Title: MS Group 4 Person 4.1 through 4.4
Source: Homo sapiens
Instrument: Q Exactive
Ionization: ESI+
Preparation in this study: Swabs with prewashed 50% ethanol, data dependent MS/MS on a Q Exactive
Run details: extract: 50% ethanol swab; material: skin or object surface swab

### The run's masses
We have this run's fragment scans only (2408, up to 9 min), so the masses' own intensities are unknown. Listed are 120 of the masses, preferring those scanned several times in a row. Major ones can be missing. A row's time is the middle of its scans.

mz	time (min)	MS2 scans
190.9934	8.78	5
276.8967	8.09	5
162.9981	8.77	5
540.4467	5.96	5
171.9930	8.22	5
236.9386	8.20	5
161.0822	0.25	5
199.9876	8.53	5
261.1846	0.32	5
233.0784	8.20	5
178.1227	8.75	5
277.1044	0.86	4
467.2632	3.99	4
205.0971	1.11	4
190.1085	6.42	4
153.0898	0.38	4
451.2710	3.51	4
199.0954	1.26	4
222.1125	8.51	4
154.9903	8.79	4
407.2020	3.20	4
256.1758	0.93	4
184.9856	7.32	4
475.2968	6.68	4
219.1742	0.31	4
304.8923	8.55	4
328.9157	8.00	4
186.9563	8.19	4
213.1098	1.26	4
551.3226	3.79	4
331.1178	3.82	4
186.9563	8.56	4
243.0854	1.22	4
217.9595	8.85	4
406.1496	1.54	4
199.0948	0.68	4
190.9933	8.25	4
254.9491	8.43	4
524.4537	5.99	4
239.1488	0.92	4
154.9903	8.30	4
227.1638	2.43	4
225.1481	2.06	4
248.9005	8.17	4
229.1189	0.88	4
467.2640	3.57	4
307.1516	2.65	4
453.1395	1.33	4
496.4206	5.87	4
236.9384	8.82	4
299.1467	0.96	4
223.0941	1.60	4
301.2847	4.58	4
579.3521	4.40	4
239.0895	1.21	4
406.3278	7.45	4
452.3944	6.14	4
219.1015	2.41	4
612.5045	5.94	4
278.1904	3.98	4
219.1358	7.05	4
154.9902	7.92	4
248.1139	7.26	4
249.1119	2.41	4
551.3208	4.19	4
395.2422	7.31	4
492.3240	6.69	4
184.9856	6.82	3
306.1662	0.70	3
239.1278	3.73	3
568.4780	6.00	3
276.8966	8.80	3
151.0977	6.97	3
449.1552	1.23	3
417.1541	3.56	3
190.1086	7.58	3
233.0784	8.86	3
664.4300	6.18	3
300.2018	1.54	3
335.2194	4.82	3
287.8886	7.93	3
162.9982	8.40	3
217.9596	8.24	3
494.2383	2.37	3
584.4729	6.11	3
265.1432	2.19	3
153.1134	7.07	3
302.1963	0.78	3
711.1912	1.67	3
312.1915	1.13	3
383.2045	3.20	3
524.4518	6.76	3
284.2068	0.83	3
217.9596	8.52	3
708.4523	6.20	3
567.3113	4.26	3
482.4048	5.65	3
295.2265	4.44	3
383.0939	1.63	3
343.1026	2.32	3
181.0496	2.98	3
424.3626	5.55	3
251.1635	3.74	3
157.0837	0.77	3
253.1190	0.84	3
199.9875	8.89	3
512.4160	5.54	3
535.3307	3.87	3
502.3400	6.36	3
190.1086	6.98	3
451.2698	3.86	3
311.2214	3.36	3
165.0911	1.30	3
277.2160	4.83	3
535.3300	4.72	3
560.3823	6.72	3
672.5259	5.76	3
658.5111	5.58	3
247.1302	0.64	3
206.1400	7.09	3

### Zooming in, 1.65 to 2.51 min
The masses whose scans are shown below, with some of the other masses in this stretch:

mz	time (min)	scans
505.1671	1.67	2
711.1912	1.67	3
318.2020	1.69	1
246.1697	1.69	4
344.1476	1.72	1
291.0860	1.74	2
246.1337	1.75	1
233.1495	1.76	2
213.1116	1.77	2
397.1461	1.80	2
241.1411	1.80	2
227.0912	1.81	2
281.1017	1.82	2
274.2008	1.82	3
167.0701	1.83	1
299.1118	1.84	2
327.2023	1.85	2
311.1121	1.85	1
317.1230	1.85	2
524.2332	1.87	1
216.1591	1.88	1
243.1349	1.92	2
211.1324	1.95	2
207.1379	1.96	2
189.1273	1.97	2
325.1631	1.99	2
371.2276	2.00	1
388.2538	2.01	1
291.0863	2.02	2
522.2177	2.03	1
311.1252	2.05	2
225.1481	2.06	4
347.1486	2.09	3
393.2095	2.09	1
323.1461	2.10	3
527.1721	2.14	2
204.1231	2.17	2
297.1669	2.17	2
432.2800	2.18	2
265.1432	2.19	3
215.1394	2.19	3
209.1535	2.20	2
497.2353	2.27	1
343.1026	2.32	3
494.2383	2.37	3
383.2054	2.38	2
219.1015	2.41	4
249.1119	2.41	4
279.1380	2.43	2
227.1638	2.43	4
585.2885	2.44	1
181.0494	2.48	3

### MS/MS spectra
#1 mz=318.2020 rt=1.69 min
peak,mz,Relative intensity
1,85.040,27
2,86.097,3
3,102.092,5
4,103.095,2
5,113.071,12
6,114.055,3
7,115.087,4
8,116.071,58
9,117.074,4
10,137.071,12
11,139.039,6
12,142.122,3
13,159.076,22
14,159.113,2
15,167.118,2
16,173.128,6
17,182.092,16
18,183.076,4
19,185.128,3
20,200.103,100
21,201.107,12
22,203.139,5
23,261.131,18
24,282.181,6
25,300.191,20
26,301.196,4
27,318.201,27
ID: Best ion formula, uncertain: C14H28N3O5+.
Fragment ions: 318.201 = C14H28N3O5+ precursor; 300.191 = C14H26N3O4+; 282.181 = C14H24N3O3+; 203.139 = C9H19N2O3+; 200.103 = C8H14N3O3+; 173.128 = C8H17N2O2+; 159.076 = C6H11N2O3+; 139.039 = C7H7O3+; 137.071 = C7H9N2O+; 116.071 = C5H10NO2+; 115.087 = C5H11N2O+; 113.071 = C5H9N2O+; 102.092 = C5H12NO+; 85.040 = C3H5N2O+

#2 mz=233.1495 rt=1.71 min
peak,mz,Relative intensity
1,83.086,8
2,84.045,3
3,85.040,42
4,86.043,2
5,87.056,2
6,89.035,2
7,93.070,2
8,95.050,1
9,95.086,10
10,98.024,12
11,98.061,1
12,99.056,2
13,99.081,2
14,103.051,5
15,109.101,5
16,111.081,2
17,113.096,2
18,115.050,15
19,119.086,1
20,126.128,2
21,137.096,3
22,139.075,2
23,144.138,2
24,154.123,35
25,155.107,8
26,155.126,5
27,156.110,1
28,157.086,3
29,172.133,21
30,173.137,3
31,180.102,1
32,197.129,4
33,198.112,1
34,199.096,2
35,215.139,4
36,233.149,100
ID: Composition C10H21N2O4+; not identified further.
Fragment ions: 233.149 = C10H21N2O4+ precursor; 215.139 = C10H19N2O3+; 197.129 = C10H17N2O2+; 172.133 = C9H18NO2+; 157.086 = C8H13O3+; 155.107 = C9H15O2+; 154.123 = C9H16NO+; 139.075 = C8H11O2+; 137.096 = C9H13O+; 126.128 = C8H16N+; 115.050 = C4H7N2O2+; 113.096 = C7H13O+; 111.081 = C7H11O+; 109.101 = C8H13+; 103.051 = C3H7N2O2+; 99.056 = C4H7N2O+; 98.024 = C4H4NO2+; 95.086 = C7H11+; 93.070 = C7H9+; 89.035 = C2H5N2O2+; 87.056 = C3H7N2O+; 85.040 = C3H5N2O+; 84.045 = C4H6NO+; 83.086 = C6H11+

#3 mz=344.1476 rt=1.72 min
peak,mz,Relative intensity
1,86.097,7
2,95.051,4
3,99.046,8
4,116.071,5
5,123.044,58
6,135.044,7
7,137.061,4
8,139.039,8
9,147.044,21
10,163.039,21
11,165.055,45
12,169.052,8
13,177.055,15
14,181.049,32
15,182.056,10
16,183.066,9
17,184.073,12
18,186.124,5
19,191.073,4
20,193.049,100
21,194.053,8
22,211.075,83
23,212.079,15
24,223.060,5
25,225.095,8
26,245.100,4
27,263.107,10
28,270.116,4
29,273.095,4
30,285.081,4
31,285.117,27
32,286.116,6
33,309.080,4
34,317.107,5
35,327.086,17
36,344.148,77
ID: Reads as calcium adduct ion (CaC13H26N3O5+).

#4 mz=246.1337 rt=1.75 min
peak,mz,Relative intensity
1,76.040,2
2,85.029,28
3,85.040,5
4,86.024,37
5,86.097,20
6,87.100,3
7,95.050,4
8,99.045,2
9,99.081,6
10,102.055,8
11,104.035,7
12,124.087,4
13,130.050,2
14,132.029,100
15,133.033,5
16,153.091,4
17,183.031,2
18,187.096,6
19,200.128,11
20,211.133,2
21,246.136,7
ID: C11H20NO5+; most likely C11H19NO5 as [M+H]+. No structure assigned. Class: Carboxylic acids and derivatives.
Fragment ions: 246.136 = C11H20NO5+ precursor; 200.128 = C10H18NO3+; 187.096 = C9H15O4+; 153.091 = C9H13O2+; 132.029 = C4H6NO4+; 104.035 = C3H6NO3+; 102.055 = C4H8NO2+; 99.081 = C6H11O+; 95.050 = C6H7O+; 86.097 = C5H12N+; 86.024 = C3H4NO2+; 85.029 = C4H5O2+
Candidates for C11H19NO5 [M+H]+, with the chance of each: CCCCCC(=O)CC(NCC(=O)O)C(=O)O (in silico): 0.20; other: 0.80

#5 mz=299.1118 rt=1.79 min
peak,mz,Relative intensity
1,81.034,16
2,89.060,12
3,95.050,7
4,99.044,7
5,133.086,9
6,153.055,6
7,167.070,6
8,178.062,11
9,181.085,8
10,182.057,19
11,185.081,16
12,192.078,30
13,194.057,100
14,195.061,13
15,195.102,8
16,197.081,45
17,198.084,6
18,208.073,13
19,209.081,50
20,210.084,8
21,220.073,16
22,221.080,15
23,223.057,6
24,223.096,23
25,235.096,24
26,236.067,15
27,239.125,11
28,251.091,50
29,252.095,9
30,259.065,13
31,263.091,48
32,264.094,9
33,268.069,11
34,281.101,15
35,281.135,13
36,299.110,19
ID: Composition C14H19O7+; not identified further.
Fragment ions: 299.110 = C14H19O7+ precursor; 263.091 = C14H15O5+; 251.091 = C13H15O5+; 236.067 = C12H12O5+•; 235.096 = C13H15O4+; 223.096 = C12H15O4+; 221.080 = C12H13O4+; 220.073 = C12H12O4+•; 209.081 = C11H13O4+; 208.073 = C11H12O4+•; 197.081 = C10H13O4+; 195.102 = C11H15O3+; 194.057 = C10H10O4+•; 192.078 = C11H12O3+•; 185.081 = C9H13O4+; 182.057 = C9H10O4+•; 181.085 = C10H13O3+; 178.062 = C10H10O3+•; 167.070 = C9H11O3+; 153.055 = C8H9O3+; 133.086 = C6H13O3+; 99.044 = C5H7O2+; 95.050 = C6H7O+; 89.060 = C4H9O2+; 81.034 = C5H5O+

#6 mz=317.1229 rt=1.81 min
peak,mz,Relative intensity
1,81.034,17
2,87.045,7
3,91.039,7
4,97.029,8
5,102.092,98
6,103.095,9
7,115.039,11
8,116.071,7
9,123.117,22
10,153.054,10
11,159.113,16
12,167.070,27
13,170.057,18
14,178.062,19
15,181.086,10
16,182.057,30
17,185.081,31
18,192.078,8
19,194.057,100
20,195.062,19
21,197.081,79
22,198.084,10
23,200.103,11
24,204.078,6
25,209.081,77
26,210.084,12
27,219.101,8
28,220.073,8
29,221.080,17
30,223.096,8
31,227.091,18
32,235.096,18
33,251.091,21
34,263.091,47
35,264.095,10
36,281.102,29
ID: C14H21O8+; most likely C14H20O8 as [M+H]+. No structure assigned.
Fragment ions: 281.102 = C14H17O6+; 263.091 = C14H15O5+; 251.091 = C13H15O5+; 235.096 = C13H15O4+; 227.091 = C11H15O5+; 223.096 = C12H15O4+; 221.080 = C12H13O4+; 219.101 = C13H15O3+; 209.081 = C11H13O4+; 197.081 = C10H13O4+; 194.057 = C10H10O4+•; 185.081 = C9H13O4+; 182.057 = C9H10O4+•; 181.086 = C10H13O3+; 178.062 = C10H10O3+•; 170.057 = C8H10O4+•; 167.070 = C9H11O3+; 153.054 = C8H9O3+; 123.117 = C9H15+; 115.039 = C5H7O3+; 97.029 = C5H5O2+; 91.039 = C3H7O3+; 87.045 = C4H7O2+; 81.034 = C5H5O+

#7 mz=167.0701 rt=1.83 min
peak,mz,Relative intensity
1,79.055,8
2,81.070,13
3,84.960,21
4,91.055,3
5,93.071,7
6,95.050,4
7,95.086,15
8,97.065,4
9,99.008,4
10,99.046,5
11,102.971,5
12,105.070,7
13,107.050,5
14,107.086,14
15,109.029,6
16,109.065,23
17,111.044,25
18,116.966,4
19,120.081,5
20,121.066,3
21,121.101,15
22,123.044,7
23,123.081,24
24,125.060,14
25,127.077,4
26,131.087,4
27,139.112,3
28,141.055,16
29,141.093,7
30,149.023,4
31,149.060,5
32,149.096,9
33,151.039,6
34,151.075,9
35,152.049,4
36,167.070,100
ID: The ion is best explained as C9H11O3+.
Fragment ions: 167.070 = C9H11O3+ precursor; 151.039 = C8H7O3+; 149.060 = C9H9O2+; 141.055 = C7H9O3+; 125.060 = C7H9O2+; 123.081 = C8H11O+; 123.044 = C7H7O2+; 111.044 = C6H7O2+; 109.065 = C7H9O+; 109.029 = C6H5O2+; 107.050 = C7H7O+; 105.070 = C8H9+; 99.008 = C4H3O3+; 97.065 = C6H9O+; 95.086 = C7H11+; 95.050 = C6H7O+; 91.055 = C7H7+; 81.070 = C6H9+; 79.055 = C6H7+

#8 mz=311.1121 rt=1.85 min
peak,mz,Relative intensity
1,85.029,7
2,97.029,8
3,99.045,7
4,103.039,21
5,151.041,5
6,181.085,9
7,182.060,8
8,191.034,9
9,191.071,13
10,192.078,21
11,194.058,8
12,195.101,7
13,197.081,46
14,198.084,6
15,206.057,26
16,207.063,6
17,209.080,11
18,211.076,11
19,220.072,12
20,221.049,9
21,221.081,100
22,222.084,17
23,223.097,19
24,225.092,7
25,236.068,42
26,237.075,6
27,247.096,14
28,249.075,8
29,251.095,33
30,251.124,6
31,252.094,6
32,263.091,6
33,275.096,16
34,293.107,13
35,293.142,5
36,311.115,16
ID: Composition C15H19O7+; not identified further.
Fragment ions: 311.115 = C15H19O7+ precursor; 263.091 = C14H15O5+; 249.075 = C13H13O5+; 247.096 = C14H15O4+; 236.068 = C12H12O5+•; 223.097 = C12H15O4+; 221.081 = C12H13O4+; 220.072 = C12H12O4+•; 211.076 = C14H11O2+; 209.080 = C11H13O4+; 206.057 = C11H10O4+•; 197.081 = C10H13O4+; 195.101 = C11H15O3+; 192.078 = C11H12O3+•; 191.071 = C11H11O3+; 191.034 = C10H7O4+; 181.085 = C10H13O3+; 103.039 = C4H7O3+; 99.045 = C5H7O2+; 97.029 = C5H5O2+; 85.029 = C4H5O2+

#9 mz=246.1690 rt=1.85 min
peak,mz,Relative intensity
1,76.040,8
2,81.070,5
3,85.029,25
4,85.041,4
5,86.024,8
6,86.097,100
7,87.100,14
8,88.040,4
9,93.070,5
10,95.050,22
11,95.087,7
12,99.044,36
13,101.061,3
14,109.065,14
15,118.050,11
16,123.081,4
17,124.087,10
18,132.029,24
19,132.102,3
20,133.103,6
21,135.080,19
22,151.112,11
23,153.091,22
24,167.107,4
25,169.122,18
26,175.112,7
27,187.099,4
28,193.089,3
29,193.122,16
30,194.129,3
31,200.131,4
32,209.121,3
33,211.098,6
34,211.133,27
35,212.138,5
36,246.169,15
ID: Composition C12H24NO4+; not identified further.
Fragment ions: 246.169 = C12H24NO4+ precursor; 211.133 = C12H19O3+; 193.122 = C12H17O2+; 175.112 = C12H15O+; 169.122 = C10H17O2+; 153.091 = C9H13O2+; 151.112 = C10H15O+; 135.080 = C9H11O+; 123.081 = C8H11O+; 109.065 = C7H9O+; 99.044 = C5H7O2+; 95.050 = C6H7O+; 93.070 = C7H9+; 85.029 = C4H5O2+; 81.070 = C6H9+

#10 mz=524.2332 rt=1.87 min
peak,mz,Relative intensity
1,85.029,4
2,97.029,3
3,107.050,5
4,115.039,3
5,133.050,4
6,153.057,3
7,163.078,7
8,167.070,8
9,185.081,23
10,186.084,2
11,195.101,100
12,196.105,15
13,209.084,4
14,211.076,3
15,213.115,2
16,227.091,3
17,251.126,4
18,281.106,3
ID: C22H38NO13+; most likely C22H34O13 as [M+NH4]+. No structure assigned.
Fragment ions: 195.101 = C11H15O3+; 185.081 = C9H13O4+; 167.070 = C9H11O3+; 107.050 = C7H7O+; 85.029 = C4H5O2+

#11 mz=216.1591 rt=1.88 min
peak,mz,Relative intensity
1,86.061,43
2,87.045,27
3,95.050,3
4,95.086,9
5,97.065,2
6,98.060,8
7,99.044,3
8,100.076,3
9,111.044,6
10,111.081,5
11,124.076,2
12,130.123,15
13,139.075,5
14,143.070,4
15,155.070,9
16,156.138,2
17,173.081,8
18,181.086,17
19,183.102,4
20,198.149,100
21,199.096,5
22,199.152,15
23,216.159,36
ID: C11H22NO3+; most likely C11H21NO3 as [M+H]+. No structure assigned.
Fragment ions: 216.159 = C11H22NO3+ precursor; 198.149 = C11H20NO2+; 143.070 = C7H11O3+; 139.075 = C8H11O2+; 130.123 = C7H16NO+; 111.081 = C7H11O+; 111.044 = C6H7O2+; 98.060 = C5H8NO+; 95.086 = C7H11+; 87.045 = C4H7O2+; 86.061 = C4H8NO+

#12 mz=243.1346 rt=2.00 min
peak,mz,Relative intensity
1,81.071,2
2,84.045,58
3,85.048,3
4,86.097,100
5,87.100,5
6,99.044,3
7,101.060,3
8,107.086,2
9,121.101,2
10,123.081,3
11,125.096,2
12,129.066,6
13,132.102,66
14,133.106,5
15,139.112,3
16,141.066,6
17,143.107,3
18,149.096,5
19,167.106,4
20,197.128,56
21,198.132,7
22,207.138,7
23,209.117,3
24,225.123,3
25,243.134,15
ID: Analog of Pyroglutamylvaline (CC(C)C(NC(=O)C1CCC(=O)N1)C(=O)O); mass difference +14.0157, +CH2. Formula C11H18N2O4, [M+H]+. Treat the relationship as a lead only.
Fragment ions: 243.134 = C11H19N2O4+ precursor; 225.123 = C11H17N2O3+; 197.128 = C10H17N2O2+; 132.102 = C6H14NO2+; 129.066 = C5H9N2O2+; 86.097 = C5H12N+; 84.045 = C4H6NO+

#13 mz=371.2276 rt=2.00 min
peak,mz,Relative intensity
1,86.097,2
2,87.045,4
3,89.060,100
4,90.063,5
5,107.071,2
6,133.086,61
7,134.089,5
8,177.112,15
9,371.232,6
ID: Composition C16H35O9+; not identified further. Class: Organooxygen compounds.
Fragment ions: 177.112 = C8H17O4+; 133.086 = C6H13O3+; 89.060 = C4H9O2+

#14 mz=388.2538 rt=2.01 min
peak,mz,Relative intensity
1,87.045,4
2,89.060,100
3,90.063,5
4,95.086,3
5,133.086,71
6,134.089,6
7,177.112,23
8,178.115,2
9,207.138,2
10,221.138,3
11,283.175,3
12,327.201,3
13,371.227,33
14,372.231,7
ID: C16H34O9, seen as [M+NH4]+; assigned to Octaethylene glycol, OCCOCCOCCOCCOCCOCCOCCOCCO. Class: Organooxygen compounds.
Fragment ions: 371.227 = C16H35O9+; 177.112 = C8H17O4+ (*CCOCCOCCOCCO); 133.086 = C6H13O3+ (*CCOCCOCCO); 89.060 = C4H9O2+ (*CCOCCO)
Candidates for C16H34O9 [M+NH4]+, with the chance of each: Octaethylene glycol, OCCOCCOCCOCCOCCOCCOCCOCCO: 0.90; other: 0.10

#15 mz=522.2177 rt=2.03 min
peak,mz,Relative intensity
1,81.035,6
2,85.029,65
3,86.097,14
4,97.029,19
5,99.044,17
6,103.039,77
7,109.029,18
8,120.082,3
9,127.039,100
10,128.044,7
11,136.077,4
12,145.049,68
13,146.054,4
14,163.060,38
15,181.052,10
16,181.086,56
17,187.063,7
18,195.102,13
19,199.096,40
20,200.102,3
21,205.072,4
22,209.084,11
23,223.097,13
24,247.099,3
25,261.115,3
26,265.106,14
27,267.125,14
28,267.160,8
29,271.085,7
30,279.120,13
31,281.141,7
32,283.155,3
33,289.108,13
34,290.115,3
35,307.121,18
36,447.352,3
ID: C22H36NO13+; most likely C22H32O13 as [M+NH4]+. No structure assigned.
Fragment ions: 267.160 = C15H23O4+; 267.125 = C17H17NO2+•; 223.097 = C12H15O4+; 209.084 = C14H11NO+•; 199.096 = C10H15O4+; 195.102 = C11H15O3+; 181.086 = C10H13O3+; 181.052 = C12H7NO+•; 163.060 = C6H11O5+; 145.049 = C6H9O4+; 127.039 = C6H7O3+; 109.029 = C6H5O2+; 103.039 = C4H7O3+; 99.044 = C5H7O2+; 97.029 = C5H5O2+; 85.029 = C4H5O2+

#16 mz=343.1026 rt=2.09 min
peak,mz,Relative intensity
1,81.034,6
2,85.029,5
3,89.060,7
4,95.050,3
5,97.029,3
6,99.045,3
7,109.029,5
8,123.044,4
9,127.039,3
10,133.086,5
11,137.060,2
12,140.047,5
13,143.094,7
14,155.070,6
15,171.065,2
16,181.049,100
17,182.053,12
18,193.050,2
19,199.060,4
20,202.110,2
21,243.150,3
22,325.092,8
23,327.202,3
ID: [M+H-H2O]+ of C15H20O10; a weak lead is COc1cc(C(=O)OCC2OC(O)C(O)C(O)C2O)cc(OC)c1O or something close to it.
Fragment ions: 325.092 = C15H17O8+; 181.049 = C9H9O4+; 155.070 = C8H11O3+; 133.086 = C6H13O3+; 109.029 = C6H5O2+; 89.060 = C4H9O2+; 85.029 = C4H5O2+; 81.034 = C5H5O+
Candidates for C15H20O10 [M+H-H2O]+, with the chance of each: COc1cc(C(=O)OCC2OC(O)C(O)C(O)C2O)cc(OC)c1O: 0.38; Benzoic acid + 1O, 2MeO, O-Hex, COc1cc(C(=O)OC2OC(CO)C(O)C(O)C2O)cc(OC)c1O: 0.09; other: 0.53

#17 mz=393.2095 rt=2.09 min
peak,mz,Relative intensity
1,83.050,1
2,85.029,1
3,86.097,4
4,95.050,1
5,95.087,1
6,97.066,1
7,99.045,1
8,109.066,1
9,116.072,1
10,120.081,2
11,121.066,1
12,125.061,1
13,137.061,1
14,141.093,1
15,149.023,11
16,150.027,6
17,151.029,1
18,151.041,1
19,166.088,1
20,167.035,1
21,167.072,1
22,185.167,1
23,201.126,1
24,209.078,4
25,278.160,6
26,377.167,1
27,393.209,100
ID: Appears at about the same time as scan 14, and together they fit one molecule, C16H34O9, as [M+NH4]+ there and [M+Na]+ here. Going by this scan only: Small ions: 120.081 C8H10N+, 86.097 C5H12N+.

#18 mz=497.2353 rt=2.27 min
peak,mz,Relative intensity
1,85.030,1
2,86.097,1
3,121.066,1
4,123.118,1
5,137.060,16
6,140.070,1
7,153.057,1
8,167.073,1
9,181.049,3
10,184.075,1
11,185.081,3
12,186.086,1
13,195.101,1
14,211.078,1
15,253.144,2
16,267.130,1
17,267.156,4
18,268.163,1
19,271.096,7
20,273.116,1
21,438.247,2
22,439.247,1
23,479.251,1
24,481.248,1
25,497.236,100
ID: Likely decaethylene glycol, OCCOCCOCCOCCOCCOCCOCCOCCOCCOCCO (C20H42O11, [M+K]+). Class: Organooxygen compounds. Another ion of the same compound would help confirm this.
Fragment ions: 497.236 = C20H42KO11+ precursor; 253.144 = C14H21O4+; 185.081 = C9H13O4+; 181.049 = C9H9O4+; 137.060 = C8H9O2+

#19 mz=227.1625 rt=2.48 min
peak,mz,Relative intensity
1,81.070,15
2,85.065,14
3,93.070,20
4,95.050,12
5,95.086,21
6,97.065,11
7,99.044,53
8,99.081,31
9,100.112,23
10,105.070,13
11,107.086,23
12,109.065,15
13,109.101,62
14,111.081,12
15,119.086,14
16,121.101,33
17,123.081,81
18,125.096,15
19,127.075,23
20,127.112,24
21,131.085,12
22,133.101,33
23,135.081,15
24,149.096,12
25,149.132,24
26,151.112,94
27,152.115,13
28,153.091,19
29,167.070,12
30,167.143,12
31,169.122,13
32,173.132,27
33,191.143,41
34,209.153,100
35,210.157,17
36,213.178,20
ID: Mass differences fit H2O to 209.153. Small ions: 167.143 C11H19O+, 151.112 C10H15O+, 149.132 C11H17+, 127.112 C8H15O+, 127.075 C7H11O2+, 125.096 C8H13O+, 123.081 C8H11O+, 121.101 C9H13+, 111.081 C7H11O+, 109.101 C8H13+, 109.065 C7H9O+, 107.086 C8H11+.

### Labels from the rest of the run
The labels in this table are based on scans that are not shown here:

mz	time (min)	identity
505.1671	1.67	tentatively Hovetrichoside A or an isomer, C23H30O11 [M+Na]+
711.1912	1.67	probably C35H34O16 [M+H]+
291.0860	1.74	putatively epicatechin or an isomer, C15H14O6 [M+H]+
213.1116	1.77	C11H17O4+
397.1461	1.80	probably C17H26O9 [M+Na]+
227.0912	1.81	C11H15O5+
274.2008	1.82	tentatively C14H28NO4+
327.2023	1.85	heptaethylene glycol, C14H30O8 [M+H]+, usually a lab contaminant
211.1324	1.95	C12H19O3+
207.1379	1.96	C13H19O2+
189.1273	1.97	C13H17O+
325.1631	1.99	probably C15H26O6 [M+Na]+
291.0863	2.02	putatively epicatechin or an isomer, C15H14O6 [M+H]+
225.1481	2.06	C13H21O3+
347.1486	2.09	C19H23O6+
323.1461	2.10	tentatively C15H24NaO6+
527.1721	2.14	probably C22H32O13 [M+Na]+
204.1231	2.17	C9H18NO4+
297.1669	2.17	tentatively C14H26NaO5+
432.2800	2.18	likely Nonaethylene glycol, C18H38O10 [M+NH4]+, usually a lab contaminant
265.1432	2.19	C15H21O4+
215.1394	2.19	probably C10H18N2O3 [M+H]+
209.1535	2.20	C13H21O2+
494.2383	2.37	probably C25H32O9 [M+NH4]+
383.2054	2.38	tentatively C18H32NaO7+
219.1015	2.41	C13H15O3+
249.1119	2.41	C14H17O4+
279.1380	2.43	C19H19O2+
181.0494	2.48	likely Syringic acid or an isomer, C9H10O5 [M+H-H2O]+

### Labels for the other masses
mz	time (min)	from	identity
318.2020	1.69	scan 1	tentatively C14H28N3O5+
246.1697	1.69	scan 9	C12H24NO4+
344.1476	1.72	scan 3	probably a calcium adduct ion
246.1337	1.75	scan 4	probably C11H19NO5 [M+H]+
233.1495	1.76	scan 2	C10H21N2O4+
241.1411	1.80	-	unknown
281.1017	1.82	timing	probably [M+H-2H2O]+ of the molecule that gives 317.1230 (C14H20O8)
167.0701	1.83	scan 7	C9H11O3+
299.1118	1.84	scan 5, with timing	probably [M+H-H2O]+ of the molecule that gives 317.1230 (C14H20O8)
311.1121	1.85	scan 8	C15H19O7+
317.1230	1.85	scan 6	probably C14H20O8 [M+H]+
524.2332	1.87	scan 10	probably C22H34O13 [M+NH4]+
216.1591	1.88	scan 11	probably C11H21NO3 [M+H]+
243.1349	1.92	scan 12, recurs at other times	probably C11H18N2O4 [M+H]+ (perhaps background, or a peak's tail)
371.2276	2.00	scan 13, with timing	probably [M+H]+ of the molecule that gives 388.2538 (Octaethylene glycol), usually a lab contaminant
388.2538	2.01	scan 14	Octaethylene glycol, C16H34O9 [M+NH4]+, usually a lab contaminant
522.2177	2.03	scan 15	probably C22H32O13 [M+NH4]+
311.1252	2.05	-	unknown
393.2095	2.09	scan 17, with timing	probably [M+Na]+ of the molecule that gives 388.2538 (Octaethylene glycol), usually a lab contaminant
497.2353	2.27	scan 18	likely decaethylene glycol, C20H42O11 [M+K]+, usually a lab contaminant
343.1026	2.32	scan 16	tentatively COc1cc(C(=O)OCC2OC(O)C(O)C(O)C2O)cc(OC)c1O or an isomer, C15H20O10 [M+H-H2O]+
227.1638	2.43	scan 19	unknown
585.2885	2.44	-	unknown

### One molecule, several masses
- At 1.85 min, 3 masses probably come from one molecule, C14H20O8: 317.1230 [M+H]+, 299.1118 [M+H-H2O]+ and 281.1017 [M+H-2H2O]+.
- At 2.01 min, 3 masses probably come from one molecule, Octaethylene glycol (C16H34O9), usually a lab contaminant: 388.2538 [M+NH4]+, 371.2276 [M+H]+ and 393.2095 [M+Na]+.